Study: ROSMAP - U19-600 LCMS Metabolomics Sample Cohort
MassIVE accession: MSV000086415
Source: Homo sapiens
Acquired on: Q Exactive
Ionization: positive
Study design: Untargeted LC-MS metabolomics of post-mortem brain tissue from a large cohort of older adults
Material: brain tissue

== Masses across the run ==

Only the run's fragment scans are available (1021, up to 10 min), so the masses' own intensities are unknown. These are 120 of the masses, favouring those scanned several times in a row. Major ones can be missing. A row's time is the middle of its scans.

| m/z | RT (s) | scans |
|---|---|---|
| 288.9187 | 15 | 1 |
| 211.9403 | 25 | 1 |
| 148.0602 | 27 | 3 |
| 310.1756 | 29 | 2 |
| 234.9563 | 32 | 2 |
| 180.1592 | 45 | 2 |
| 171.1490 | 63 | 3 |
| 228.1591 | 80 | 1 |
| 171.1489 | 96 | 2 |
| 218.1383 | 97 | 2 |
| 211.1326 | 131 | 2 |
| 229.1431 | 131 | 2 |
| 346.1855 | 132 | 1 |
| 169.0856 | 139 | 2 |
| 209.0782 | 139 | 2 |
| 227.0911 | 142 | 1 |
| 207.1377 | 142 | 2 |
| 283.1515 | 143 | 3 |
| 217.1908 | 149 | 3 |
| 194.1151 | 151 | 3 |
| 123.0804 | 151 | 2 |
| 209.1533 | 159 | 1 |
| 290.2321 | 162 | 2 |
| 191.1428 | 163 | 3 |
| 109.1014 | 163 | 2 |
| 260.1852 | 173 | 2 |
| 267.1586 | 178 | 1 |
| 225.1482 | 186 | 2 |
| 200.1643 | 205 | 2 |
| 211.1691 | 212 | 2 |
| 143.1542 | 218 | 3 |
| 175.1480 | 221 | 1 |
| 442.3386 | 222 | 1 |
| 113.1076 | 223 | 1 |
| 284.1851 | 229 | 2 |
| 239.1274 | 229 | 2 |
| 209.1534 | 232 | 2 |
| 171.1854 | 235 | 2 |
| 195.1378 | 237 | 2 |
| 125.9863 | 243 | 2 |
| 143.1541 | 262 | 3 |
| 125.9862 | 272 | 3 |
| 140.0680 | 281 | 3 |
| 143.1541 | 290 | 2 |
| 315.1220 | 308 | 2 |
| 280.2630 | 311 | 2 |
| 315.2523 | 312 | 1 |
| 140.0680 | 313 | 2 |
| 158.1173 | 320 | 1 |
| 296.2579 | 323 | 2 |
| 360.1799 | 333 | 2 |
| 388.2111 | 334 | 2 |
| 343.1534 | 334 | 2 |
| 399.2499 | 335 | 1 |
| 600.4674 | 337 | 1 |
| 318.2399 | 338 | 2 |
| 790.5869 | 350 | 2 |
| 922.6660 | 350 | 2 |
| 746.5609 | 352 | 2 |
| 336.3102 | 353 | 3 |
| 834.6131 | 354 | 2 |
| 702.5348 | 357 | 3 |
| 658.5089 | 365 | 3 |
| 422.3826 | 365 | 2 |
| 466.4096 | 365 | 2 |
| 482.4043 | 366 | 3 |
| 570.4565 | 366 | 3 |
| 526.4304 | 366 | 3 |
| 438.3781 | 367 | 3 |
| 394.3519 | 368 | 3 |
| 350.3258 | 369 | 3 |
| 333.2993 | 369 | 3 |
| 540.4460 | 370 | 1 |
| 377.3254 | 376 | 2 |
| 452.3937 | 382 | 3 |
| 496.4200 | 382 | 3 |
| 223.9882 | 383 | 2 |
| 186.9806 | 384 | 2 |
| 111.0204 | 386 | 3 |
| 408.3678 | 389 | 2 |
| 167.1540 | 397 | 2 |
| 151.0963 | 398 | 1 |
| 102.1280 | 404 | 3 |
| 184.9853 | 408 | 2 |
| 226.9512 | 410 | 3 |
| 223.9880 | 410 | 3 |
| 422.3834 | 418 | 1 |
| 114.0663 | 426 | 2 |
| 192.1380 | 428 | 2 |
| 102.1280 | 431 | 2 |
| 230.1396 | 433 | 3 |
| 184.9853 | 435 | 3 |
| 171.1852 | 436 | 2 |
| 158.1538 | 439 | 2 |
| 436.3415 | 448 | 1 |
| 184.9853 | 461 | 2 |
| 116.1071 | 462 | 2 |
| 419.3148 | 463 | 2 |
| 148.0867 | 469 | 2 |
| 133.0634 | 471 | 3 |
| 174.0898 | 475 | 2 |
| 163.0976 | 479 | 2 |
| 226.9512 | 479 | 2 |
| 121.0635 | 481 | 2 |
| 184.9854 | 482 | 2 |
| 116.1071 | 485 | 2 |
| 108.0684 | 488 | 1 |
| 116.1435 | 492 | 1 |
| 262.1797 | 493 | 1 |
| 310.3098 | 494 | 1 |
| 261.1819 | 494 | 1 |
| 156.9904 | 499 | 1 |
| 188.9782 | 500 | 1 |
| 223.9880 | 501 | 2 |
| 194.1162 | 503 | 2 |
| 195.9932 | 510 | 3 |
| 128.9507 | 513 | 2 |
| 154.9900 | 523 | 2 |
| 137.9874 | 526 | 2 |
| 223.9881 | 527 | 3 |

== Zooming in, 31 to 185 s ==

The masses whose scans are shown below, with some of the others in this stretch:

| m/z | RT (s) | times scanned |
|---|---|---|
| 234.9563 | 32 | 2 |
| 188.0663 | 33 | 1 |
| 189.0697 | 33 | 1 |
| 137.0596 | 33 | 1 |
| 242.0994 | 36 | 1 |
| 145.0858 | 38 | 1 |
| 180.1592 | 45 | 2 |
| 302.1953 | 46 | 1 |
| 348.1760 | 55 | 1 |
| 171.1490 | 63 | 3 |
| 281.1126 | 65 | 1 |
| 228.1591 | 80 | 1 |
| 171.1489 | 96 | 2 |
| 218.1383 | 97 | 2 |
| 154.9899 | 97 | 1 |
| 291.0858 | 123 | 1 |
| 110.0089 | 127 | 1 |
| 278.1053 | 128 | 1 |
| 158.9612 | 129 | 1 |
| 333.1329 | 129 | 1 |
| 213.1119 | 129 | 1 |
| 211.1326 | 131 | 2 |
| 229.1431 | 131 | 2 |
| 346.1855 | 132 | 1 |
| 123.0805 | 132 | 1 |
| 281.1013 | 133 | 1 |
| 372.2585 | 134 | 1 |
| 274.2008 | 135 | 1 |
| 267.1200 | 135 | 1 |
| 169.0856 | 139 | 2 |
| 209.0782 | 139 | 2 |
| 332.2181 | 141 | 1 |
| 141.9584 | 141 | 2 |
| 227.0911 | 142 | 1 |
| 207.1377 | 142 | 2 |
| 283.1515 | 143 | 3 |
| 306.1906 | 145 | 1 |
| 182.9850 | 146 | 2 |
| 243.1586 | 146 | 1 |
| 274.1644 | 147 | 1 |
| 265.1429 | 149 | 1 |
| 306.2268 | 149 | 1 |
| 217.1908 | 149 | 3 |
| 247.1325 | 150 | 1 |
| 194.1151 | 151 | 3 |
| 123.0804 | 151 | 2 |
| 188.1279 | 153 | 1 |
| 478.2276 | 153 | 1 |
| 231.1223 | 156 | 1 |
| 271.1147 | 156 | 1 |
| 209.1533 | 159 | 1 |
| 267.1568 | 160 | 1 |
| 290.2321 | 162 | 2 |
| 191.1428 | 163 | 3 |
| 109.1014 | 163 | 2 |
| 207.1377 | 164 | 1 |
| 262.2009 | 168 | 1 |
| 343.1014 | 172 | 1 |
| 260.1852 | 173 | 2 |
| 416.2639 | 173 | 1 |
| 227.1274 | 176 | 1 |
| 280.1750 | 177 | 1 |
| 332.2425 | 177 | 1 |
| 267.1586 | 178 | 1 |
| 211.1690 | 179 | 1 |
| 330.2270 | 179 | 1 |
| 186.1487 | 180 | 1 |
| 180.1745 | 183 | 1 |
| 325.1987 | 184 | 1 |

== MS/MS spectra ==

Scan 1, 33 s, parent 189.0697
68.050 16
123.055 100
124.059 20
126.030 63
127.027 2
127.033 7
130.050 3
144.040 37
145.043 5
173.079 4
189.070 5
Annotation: Ion formula C6H10N3O4+; adduct and structure open. What was isolated is the M+1 isotope of that ion.

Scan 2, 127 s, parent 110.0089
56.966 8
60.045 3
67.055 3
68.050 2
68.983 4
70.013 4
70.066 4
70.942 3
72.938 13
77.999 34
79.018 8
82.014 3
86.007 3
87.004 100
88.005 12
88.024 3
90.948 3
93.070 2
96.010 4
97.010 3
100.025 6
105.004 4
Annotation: Likely magnesium adduct ion: MgC3H4NO2+. Estimated probability 0.94.

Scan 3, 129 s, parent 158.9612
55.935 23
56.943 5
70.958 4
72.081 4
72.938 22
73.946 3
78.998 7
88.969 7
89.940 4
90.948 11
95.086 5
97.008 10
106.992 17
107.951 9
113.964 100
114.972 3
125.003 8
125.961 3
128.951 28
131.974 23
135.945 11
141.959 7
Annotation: Likely inorganic or metal-containing ion. Estimated probability 0.80.

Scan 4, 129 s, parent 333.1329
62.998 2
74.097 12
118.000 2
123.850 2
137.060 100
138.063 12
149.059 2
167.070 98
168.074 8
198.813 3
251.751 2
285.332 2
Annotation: Ion formula C18H21O6+; adduct and structure open. This scan alone may not settle the call. Estimated probability 0.98.
Fragment ions: 137.060 C8H9O2+; 167.070 C9H11O3+

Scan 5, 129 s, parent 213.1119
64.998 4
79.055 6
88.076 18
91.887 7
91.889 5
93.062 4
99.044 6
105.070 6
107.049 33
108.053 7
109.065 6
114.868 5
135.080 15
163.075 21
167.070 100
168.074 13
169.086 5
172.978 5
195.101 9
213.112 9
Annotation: [M+H]+ of C11H16O4; best candidate, uncertain: 4-(3-hydroxypropyl)-2,6-dimethoxyphenol, COc1cc(CCCO)cc(OC)c1O. Estimated probability 0.66.
Fragment ions: 79.055 C6H7+; 99.044 C5H7O2+; 105.070 C8H9+; 107.049 C7H7O+; 109.065 C7H9O+; 135.080 C9H11O+; 163.075 C10H11O2+; 167.070 C9H11O3+; 169.086 C9H13O3+; 195.101 C11H15O3+; 213.112 precursor
Structure candidates for C11H16O4 [M+H]+, most likely first: 4-(3-hydroxypropyl)-2,6-dimethoxyphenol, COc1cc(CCCO)cc(OC)c1O, p=0.66; none of these, p=0.34

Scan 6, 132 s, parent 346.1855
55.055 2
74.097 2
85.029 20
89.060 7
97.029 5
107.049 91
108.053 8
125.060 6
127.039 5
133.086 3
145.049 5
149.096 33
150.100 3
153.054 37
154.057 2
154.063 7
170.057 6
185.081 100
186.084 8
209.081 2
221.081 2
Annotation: [M+NH4]+ of C16H24O7; probably CC(O)CCc1ccc(OC2OC(CO)C(O)C(O)C2O)cc1 or a near isomer. Estimated probability 0.76.
Fragment ions: 85.029 C4H5O2+; 89.060 C4H9O2+; 97.029 C5H5O2+; 107.049 C7H7O+; 125.060 C7H9O2+; 127.039 C6H7O3+; 145.049 C6H9O4+; 149.096 C10H13O+; 153.054 C8H9O3+; 185.081 C9H13O4+

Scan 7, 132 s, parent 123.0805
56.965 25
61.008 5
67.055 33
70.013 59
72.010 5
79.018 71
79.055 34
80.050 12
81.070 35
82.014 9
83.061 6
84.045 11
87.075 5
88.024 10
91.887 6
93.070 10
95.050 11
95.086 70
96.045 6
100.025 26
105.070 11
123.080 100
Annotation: C8H11O+; most likely C8H10O as [M+H]+. No structure assigned. Estimated probability 0.86.
Fragment ions: 67.055 C5H7+; 79.018 C5H3O+; 79.055 C6H7+; 81.070 C6H9+; 93.070 C7H9+; 95.050 C6H7O+; 95.086 C7H11+; 105.070 C8H9+; 123.080 precursor

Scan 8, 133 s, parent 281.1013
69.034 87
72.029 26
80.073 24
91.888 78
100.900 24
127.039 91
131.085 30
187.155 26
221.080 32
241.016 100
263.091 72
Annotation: Best ion formula, uncertain: C14H17O6+. Estimated probability 0.70.
Fragment ions: 69.034 C4H5O+; 127.039 C6H7O3+; 131.085 C10H11+; 221.080 C12H13O4+; 263.091 C14H15O5+
Structure candidates for C14H16O6 [M+H]+, most likely first: C=C(C)C(=O)OCC(=O)OC1C2CC3C(=O)OC1C3C2, p=0.17; Zhepeiresinol, COc1cc(C2OCC3C(=O)OCC32)cc(OC)c1O, p=0.06; none of these, p=0.77

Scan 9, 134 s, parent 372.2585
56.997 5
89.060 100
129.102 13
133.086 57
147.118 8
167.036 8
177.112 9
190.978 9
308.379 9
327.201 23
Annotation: [M+NH4]+ of C16H34O8; best candidate, uncertain: CCOCCOCCOCCOCCOCCOCCOCCO. Estimated probability 0.53. Class: Organooxygen compounds.
Fragment ions: 56.997 C2HO2+; 89.060 C4H9O2+; 133.086 C6H13O3+; 147.118 C11H15+; 177.112 C8H17O4+
Structure candidates for C16H34O8 [M+NH4]+, most likely first: CCOCCOCCOCCOCCOCCOCCOCCO, p=0.53; none of these, p=0.47

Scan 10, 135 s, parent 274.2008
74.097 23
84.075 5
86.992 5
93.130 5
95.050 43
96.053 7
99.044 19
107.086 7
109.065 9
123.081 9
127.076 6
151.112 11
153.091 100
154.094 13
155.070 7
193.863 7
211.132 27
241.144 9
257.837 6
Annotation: Best ion formula, uncertain: C14H28NO4+. This scan alone may not settle the call. Some main peaks are unassigned, so the spectrum may be mixed.

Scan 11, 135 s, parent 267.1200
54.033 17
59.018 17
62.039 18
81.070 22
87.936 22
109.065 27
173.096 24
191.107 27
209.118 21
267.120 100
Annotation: C12H20NaO5+; most likely C12H20O5 as [M+Na]+. No structure assigned. This scan alone may not settle the call. Estimated probability 0.70.
Fragment ions: 81.070 C6H9+; 109.065 C7H9O+; 173.096 C12H13O+; 191.107 C12H15O2+; 209.118 C12H17O3+; 267.120 precursor

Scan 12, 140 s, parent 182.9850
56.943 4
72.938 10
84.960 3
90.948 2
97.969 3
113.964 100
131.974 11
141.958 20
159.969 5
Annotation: Likely inorganic or metal-containing ion. Estimated probability 0.80.

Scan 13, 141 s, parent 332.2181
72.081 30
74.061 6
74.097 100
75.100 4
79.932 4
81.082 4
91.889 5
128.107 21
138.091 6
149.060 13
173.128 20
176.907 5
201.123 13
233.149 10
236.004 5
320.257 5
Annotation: C15H30N3O5+; most likely C15H29N3O5 as [M+H]+. No structure assigned. Estimated probability 0.78.
Fragment ions: 72.081 C4H10N+; 74.061 C3H8NO+; 74.097 C4H12N+; 128.107 C7H14NO+; 138.091 C8H12NO+; 149.060 C9H9O2+; 173.128 C8H17N2O2+; 201.123 C9H17N2O3+; 233.149 C10H21N2O4+

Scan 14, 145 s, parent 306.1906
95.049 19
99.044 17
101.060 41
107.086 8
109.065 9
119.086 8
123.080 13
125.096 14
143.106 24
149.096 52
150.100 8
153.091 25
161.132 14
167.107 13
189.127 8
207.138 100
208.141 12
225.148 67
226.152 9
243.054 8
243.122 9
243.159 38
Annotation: C14H28NO6+; most likely C14H24O6 as [M+NH4]+. No structure assigned. Estimated probability 0.88.
Fragment ions: 95.049 C6H7O+; 99.044 C5H7O2+; 101.060 C5H9O2+; 107.086 C8H11+; 109.065 C7H9O+; 119.086 C9H11+; 123.080 C8H11O+; 125.096 C8H13O+; 143.106 C8H15O2+; 149.096 C10H13O+; 153.091 C9H13O2+; 161.132 C12H17+; 167.107 C10H15O2+; 189.127 C13H17O+; 207.138 C13H19O2+; 225.148 C13H21O3+; 243.122 C12H19O5+; 243.159 C13H23O4+

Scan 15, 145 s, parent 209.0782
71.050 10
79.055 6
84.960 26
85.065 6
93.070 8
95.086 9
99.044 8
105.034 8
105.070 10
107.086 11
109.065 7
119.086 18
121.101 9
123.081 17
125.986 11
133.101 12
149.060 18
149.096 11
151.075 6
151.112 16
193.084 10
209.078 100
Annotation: C9H14NaO4+; most likely C9H14O4 as [M+Na]+. No structure assigned. This scan alone may not settle the call. Estimated probability 0.70.
Fragment ions: 71.050 C4H7O+; 79.055 C6H7+; 85.065 C5H9O+; 93.070 C7H9+; 95.086 C7H11+; 99.044 C5H7O2+; 105.034 C7H5O+; 105.070 C8H9+; 107.086 C8H11+; 109.065 C7H9O+; 123.081 C8H11O+; 149.060 C9H9O2+; 151.075 C9H11O2+; 209.078 precursor

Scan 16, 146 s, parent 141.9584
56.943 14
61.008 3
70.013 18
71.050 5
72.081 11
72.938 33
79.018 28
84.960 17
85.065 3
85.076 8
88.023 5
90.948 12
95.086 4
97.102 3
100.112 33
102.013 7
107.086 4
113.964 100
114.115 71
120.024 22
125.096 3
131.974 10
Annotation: Likely iron adduct ion: FeC3H4NO2+. This scan alone may not settle the call. Estimated probability 0.95.

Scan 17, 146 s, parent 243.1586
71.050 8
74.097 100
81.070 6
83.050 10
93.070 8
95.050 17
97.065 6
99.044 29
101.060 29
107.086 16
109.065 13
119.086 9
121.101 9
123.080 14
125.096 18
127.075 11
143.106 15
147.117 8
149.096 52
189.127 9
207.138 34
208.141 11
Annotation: C13H23O4+; most likely C13H22O4 as [M+H]+. No structure assigned. Estimated probability 0.81.
Fragment ions: 71.050 C4H7O+; 81.070 C6H9+; 83.050 C5H7O+; 93.070 C7H9+; 95.050 C6H7O+; 97.065 C6H9O+; 99.044 C5H7O2+; 101.060 C5H9O2+; 107.086 C8H11+; 109.065 C7H9O+; 119.086 C9H11+; 121.101 C9H13+; 123.080 C8H11O+; 125.096 C8H13O+; 127.075 C7H11O2+; 143.106 C8H15O2+; 147.117 C11H15+; 149.096 C10H13O+; 189.127 C13H17O+; 207.138 C13H19O2+

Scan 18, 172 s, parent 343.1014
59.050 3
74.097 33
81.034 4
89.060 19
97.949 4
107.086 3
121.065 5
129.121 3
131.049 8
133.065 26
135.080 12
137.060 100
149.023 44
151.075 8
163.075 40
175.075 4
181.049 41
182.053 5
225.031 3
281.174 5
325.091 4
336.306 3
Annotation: Ion formula C15H19O9+; adduct and structure open. Estimated probability 0.97.
Fragment ions: 89.060 C4H9O2+; 121.065 C8H9O+; 131.049 C9H7O+; 133.065 C9H9O+; 135.080 C9H11O+; 137.060 C8H9O2+; 149.023 C8H5O3+; 151.075 C9H11O2+; 163.075 C10H11O2+; 175.075 C11H11O2+; 181.049 C9H9O4+

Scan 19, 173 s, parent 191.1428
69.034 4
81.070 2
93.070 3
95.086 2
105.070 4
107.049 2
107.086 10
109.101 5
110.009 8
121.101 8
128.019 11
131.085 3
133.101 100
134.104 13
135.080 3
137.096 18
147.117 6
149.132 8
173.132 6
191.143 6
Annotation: Ion formula C13H19O+; adduct and structure open. Estimated probability 1.00.
Fragment ions: 69.034 C4H5O+; 107.086 C8H11+; 109.101 C8H13+; 121.101 C9H13+; 133.101 C10H13+; 137.096 C9H13O+; 147.117 C11H15+; 149.132 C11H17+; 173.132 C13H17+; 191.143 precursor

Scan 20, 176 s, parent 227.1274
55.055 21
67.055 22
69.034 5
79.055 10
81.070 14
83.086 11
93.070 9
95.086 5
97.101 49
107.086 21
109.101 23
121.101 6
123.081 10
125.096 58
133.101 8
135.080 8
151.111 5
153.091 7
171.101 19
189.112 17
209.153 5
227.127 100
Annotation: Ion formula C12H19O4+; adduct and structure open. Estimated probability 1.00.
Fragment ions: 55.055 C4H7+; 67.055 C5H7+; 69.034 C4H5O+; 79.055 C6H7+; 81.070 C6H9+; 83.086 C6H11+; 93.070 C7H9+; 95.086 C7H11+; 97.101 C7H13+; 107.086 C8H11+; 109.101 C8H13+; 121.101 C9H13+; 123.081 C8H11O+; 125.096 C8H13O+; 133.101 C10H13+; 135.080 C9H11O+; 151.111 C10H15O+; 153.091 C9H13O2+; 171.101 C9H15O3+; 189.112 C9H17O4+; 227.127 precursor

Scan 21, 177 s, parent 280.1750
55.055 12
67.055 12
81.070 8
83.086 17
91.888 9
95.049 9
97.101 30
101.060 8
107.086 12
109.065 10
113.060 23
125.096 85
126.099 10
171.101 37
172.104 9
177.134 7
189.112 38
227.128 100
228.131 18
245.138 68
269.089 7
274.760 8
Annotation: C12H26NO6+; most likely C12H22O6 as [M+NH4]+. No structure assigned. Estimated probability 0.96.
Fragment ions: 55.055 C4H7+; 67.055 C5H7+; 81.070 C6H9+; 83.086 C6H11+; 95.049 C6H7O+; 97.101 C7H13+; 101.060 C5H9O2+; 107.086 C8H11+; 109.065 C7H9O+; 113.060 C6H9O2+; 125.096 C8H13O+; 171.101 C9H15O3+; 189.112 C9H17O4+; 227.128 C12H19O4+

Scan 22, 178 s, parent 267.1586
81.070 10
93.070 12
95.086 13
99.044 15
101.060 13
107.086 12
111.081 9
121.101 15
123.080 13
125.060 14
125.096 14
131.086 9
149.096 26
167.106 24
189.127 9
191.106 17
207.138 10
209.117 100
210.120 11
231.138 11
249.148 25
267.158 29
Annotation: Ion formula C15H23O4+; adduct and structure open. Estimated probability 1.00.
Fragment ions: 81.070 C6H9+; 93.070 C7H9+; 95.086 C7H11+; 99.044 C5H7O2+; 101.060 C5H9O2+; 107.086 C8H11+; 111.081 C7H11O+; 121.101 C9H13+; 123.080 C8H11O+; 125.060 C7H9O2+; 125.096 C8H13O+; 131.086 C10H11+; 149.096 C10H13O+; 167.106 C10H15O2+; 189.127 C13H17O+; 191.106 C12H15O2+; 207.138 C13H19O2+; 209.117 C12H17O3+; 231.138 C15H19O2+; 267.158 precursor

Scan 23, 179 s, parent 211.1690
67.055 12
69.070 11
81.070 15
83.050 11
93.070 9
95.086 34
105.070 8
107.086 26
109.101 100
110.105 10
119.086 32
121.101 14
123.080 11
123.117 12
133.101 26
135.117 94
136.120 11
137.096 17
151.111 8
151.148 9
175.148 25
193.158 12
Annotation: Ion formula C13H23O2+; adduct and structure open. Estimated probability 1.00.
Fragment ions: 67.055 C5H7+; 69.070 C5H9+; 81.070 C6H9+; 83.050 C5H7O+; 93.070 C7H9+; 95.086 C7H11+; 105.070 C8H9+; 107.086 C8H11+; 109.101 C8H13+; 121.101 C9H13+; 123.080 C8H11O+; 123.117 C9H15+; 133.101 C10H13+; 135.117 C10H15+; 137.096 C9H13O+; 151.111 C10H15O+; 151.148 C11H19+; 175.148 C13H19+; 193.158 C13H21O+

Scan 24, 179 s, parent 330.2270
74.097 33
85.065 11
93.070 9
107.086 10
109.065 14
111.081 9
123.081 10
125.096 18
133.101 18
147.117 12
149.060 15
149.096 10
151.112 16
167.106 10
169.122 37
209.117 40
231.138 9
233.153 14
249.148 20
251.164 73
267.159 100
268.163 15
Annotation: Ion formula C17H32NO5+; adduct and structure open. Estimated probability 0.95.
Fragment ions: 85.065 C5H9O+; 93.070 C7H9+; 107.086 C8H11+; 109.065 C7H9O+; 111.081 C7H11O+; 123.081 C8H11O+; 125.096 C8H13O+; 133.101 C10H13+; 147.117 C11H15+; 149.060 C9H9O2+; 149.096 C10H13O+; 151.112 C10H15O+; 167.106 C10H15O2+; 169.122 C10H17O2+; 231.138 C15H19O2+; 233.153 C15H21O2+; 249.148 C15H21O3+; 251.164 C15H23O3+; 267.159 C15H23O4+

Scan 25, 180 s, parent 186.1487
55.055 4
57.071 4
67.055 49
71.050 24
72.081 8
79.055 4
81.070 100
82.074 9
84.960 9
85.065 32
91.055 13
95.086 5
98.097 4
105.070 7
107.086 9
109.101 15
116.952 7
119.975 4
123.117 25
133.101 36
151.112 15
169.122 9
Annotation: Ion formula C10H20NO2+; adduct and structure open. Estimated probability 1.00.
Fragment ions: 55.055 C4H7+; 57.071 C4H9+; 67.055 C5H7+; 71.050 C4H7O+; 79.055 C6H7+; 81.070 C6H9+; 85.065 C5H9O+; 91.055 C7H7+; 95.086 C7H11+; 105.070 C8H9+; 107.086 C8H11+; 109.101 C8H13+; 123.117 C9H15+; 133.101 C10H13+; 151.112 C10H15O+; 169.122 C10H17O2+

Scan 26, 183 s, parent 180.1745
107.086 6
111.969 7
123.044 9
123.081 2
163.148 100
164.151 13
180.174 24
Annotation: Ion formula C12H22N+; adduct and structure open. Estimated probability 1.00.
Fragment ions: 107.086 C8H11+; 163.148 C12H19+; 180.174 precursor

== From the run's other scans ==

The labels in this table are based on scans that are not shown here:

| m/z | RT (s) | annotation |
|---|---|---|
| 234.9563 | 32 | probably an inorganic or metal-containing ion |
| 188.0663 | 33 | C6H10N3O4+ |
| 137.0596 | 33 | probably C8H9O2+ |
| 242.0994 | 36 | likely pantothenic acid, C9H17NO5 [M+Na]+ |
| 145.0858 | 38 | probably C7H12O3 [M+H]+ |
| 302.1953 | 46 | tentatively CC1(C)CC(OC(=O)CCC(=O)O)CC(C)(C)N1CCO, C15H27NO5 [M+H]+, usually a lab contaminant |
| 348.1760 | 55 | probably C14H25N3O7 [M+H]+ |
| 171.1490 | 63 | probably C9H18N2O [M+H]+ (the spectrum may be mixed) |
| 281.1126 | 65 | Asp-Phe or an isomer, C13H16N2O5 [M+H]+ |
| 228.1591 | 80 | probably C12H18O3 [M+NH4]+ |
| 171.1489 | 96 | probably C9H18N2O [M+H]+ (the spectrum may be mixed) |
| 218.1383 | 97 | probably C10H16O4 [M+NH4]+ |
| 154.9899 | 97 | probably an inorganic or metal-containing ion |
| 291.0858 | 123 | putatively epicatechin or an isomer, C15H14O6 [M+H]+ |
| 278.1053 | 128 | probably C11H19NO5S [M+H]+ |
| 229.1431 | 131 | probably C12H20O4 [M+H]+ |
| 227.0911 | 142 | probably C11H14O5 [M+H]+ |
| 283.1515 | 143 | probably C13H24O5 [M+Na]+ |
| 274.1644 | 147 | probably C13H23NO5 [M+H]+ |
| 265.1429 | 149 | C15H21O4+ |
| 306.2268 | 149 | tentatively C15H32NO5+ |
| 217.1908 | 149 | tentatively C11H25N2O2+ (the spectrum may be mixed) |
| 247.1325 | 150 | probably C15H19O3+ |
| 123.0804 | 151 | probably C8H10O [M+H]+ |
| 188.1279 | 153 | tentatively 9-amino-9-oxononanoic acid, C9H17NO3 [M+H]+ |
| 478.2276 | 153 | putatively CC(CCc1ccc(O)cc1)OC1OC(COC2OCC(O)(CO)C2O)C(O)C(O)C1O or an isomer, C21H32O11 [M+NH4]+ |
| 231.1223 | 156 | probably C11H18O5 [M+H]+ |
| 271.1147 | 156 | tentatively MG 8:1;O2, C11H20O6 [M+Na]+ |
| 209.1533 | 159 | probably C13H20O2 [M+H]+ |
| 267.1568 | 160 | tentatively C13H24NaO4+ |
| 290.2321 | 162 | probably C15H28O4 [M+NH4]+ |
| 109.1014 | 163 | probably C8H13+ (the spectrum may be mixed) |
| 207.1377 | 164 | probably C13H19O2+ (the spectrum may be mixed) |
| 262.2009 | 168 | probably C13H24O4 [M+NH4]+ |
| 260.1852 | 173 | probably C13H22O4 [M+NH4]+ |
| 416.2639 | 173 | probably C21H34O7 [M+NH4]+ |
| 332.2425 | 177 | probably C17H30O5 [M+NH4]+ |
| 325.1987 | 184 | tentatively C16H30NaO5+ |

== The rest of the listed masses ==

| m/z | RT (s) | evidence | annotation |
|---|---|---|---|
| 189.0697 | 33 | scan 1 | perhaps an isotope peak of C6H10N3O4+ |
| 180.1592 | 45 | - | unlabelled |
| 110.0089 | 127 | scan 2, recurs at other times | probably a magnesium adduct ion (perhaps background, or a peak's tail) |
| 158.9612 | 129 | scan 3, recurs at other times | probably an inorganic or metal-containing ion (perhaps background, or a peak's tail) |
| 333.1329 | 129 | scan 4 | probably C18H21O6+ |
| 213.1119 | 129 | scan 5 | tentatively 4-(3-hydroxypropyl)-2,6-dimethoxyphenol, C11H16O4 [M+H]+ |
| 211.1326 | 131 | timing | probably [M+H-H2O]+ of the molecule that gives 229.1431 (C12H20O4) |
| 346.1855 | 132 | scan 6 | likely CC(O)CCc1ccc(OC2OC(CO)C(O)C(O)C2O)cc1 or an isomer, C16H24O7 [M+NH4]+ |
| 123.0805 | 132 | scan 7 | probably C8H10O [M+H]+ |
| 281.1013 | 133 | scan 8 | tentatively C14H17O6+ |
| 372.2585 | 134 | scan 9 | tentatively CCOCCOCCOCCOCCOCCOCCOCCO, C16H34O8 [M+NH4]+, usually a lab contaminant |
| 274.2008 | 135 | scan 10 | tentatively C14H28NO4+ (the spectrum may be mixed) |
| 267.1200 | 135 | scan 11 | probably C12H20O5 [M+Na]+ |
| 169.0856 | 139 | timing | probably [M+H-H2O]+ of the molecule that gives 209.0782 (C9H14O4) |
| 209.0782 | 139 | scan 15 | probably C9H14O4 [M+Na]+ |
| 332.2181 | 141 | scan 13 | probably C15H29N3O5 [M+H]+ |
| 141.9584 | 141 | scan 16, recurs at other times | probably an iron adduct ion (perhaps background, or a peak's tail) |
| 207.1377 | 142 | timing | probably [M+H-2H2O]+ of the molecule that gives 243.1586 (C13H22O4) |
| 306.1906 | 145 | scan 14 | probably C14H24O6 [M+NH4]+ |
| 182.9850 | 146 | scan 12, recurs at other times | probably an inorganic or metal-containing ion (perhaps background, or a peak's tail) |
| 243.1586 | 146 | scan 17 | probably C13H22O4 [M+H]+ |
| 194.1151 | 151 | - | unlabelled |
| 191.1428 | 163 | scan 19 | C13H19O+ |
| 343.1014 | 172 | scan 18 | C15H19O9+ |
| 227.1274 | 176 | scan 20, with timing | probably [M+H-2H2O]+ of the molecule that gives 280.1750 (C12H22O6) |
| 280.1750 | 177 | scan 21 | probably C12H22O6 [M+NH4]+ |
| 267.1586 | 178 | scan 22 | C15H23O4+ |
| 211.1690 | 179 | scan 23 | C13H23O2+ |
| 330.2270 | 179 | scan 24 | C17H32NO5+ |
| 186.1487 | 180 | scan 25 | C10H20NO2+ |
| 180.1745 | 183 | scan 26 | C12H22N+ |

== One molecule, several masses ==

- At 131 s, 2 masses probably come from one molecule, C12H20O4: 229.1431 [M+H]+ and 211.1326 [M+H-H2O]+.
- At 139 s, 2 masses probably come from one molecule, C9H14O4: 209.0782 [M+Na]+ and 169.0856 [M+H-H2O]+.
- At 146 s, 2 masses probably come from one molecule, C13H22O4: 243.1586 [M+H]+ and 207.1377 [M+H-2H2O]+.
- At 177 s, 2 masses probably come from one molecule, C12H22O6: 280.1750 [M+NH4]+ and 227.1274 [M+H-2H2O]+.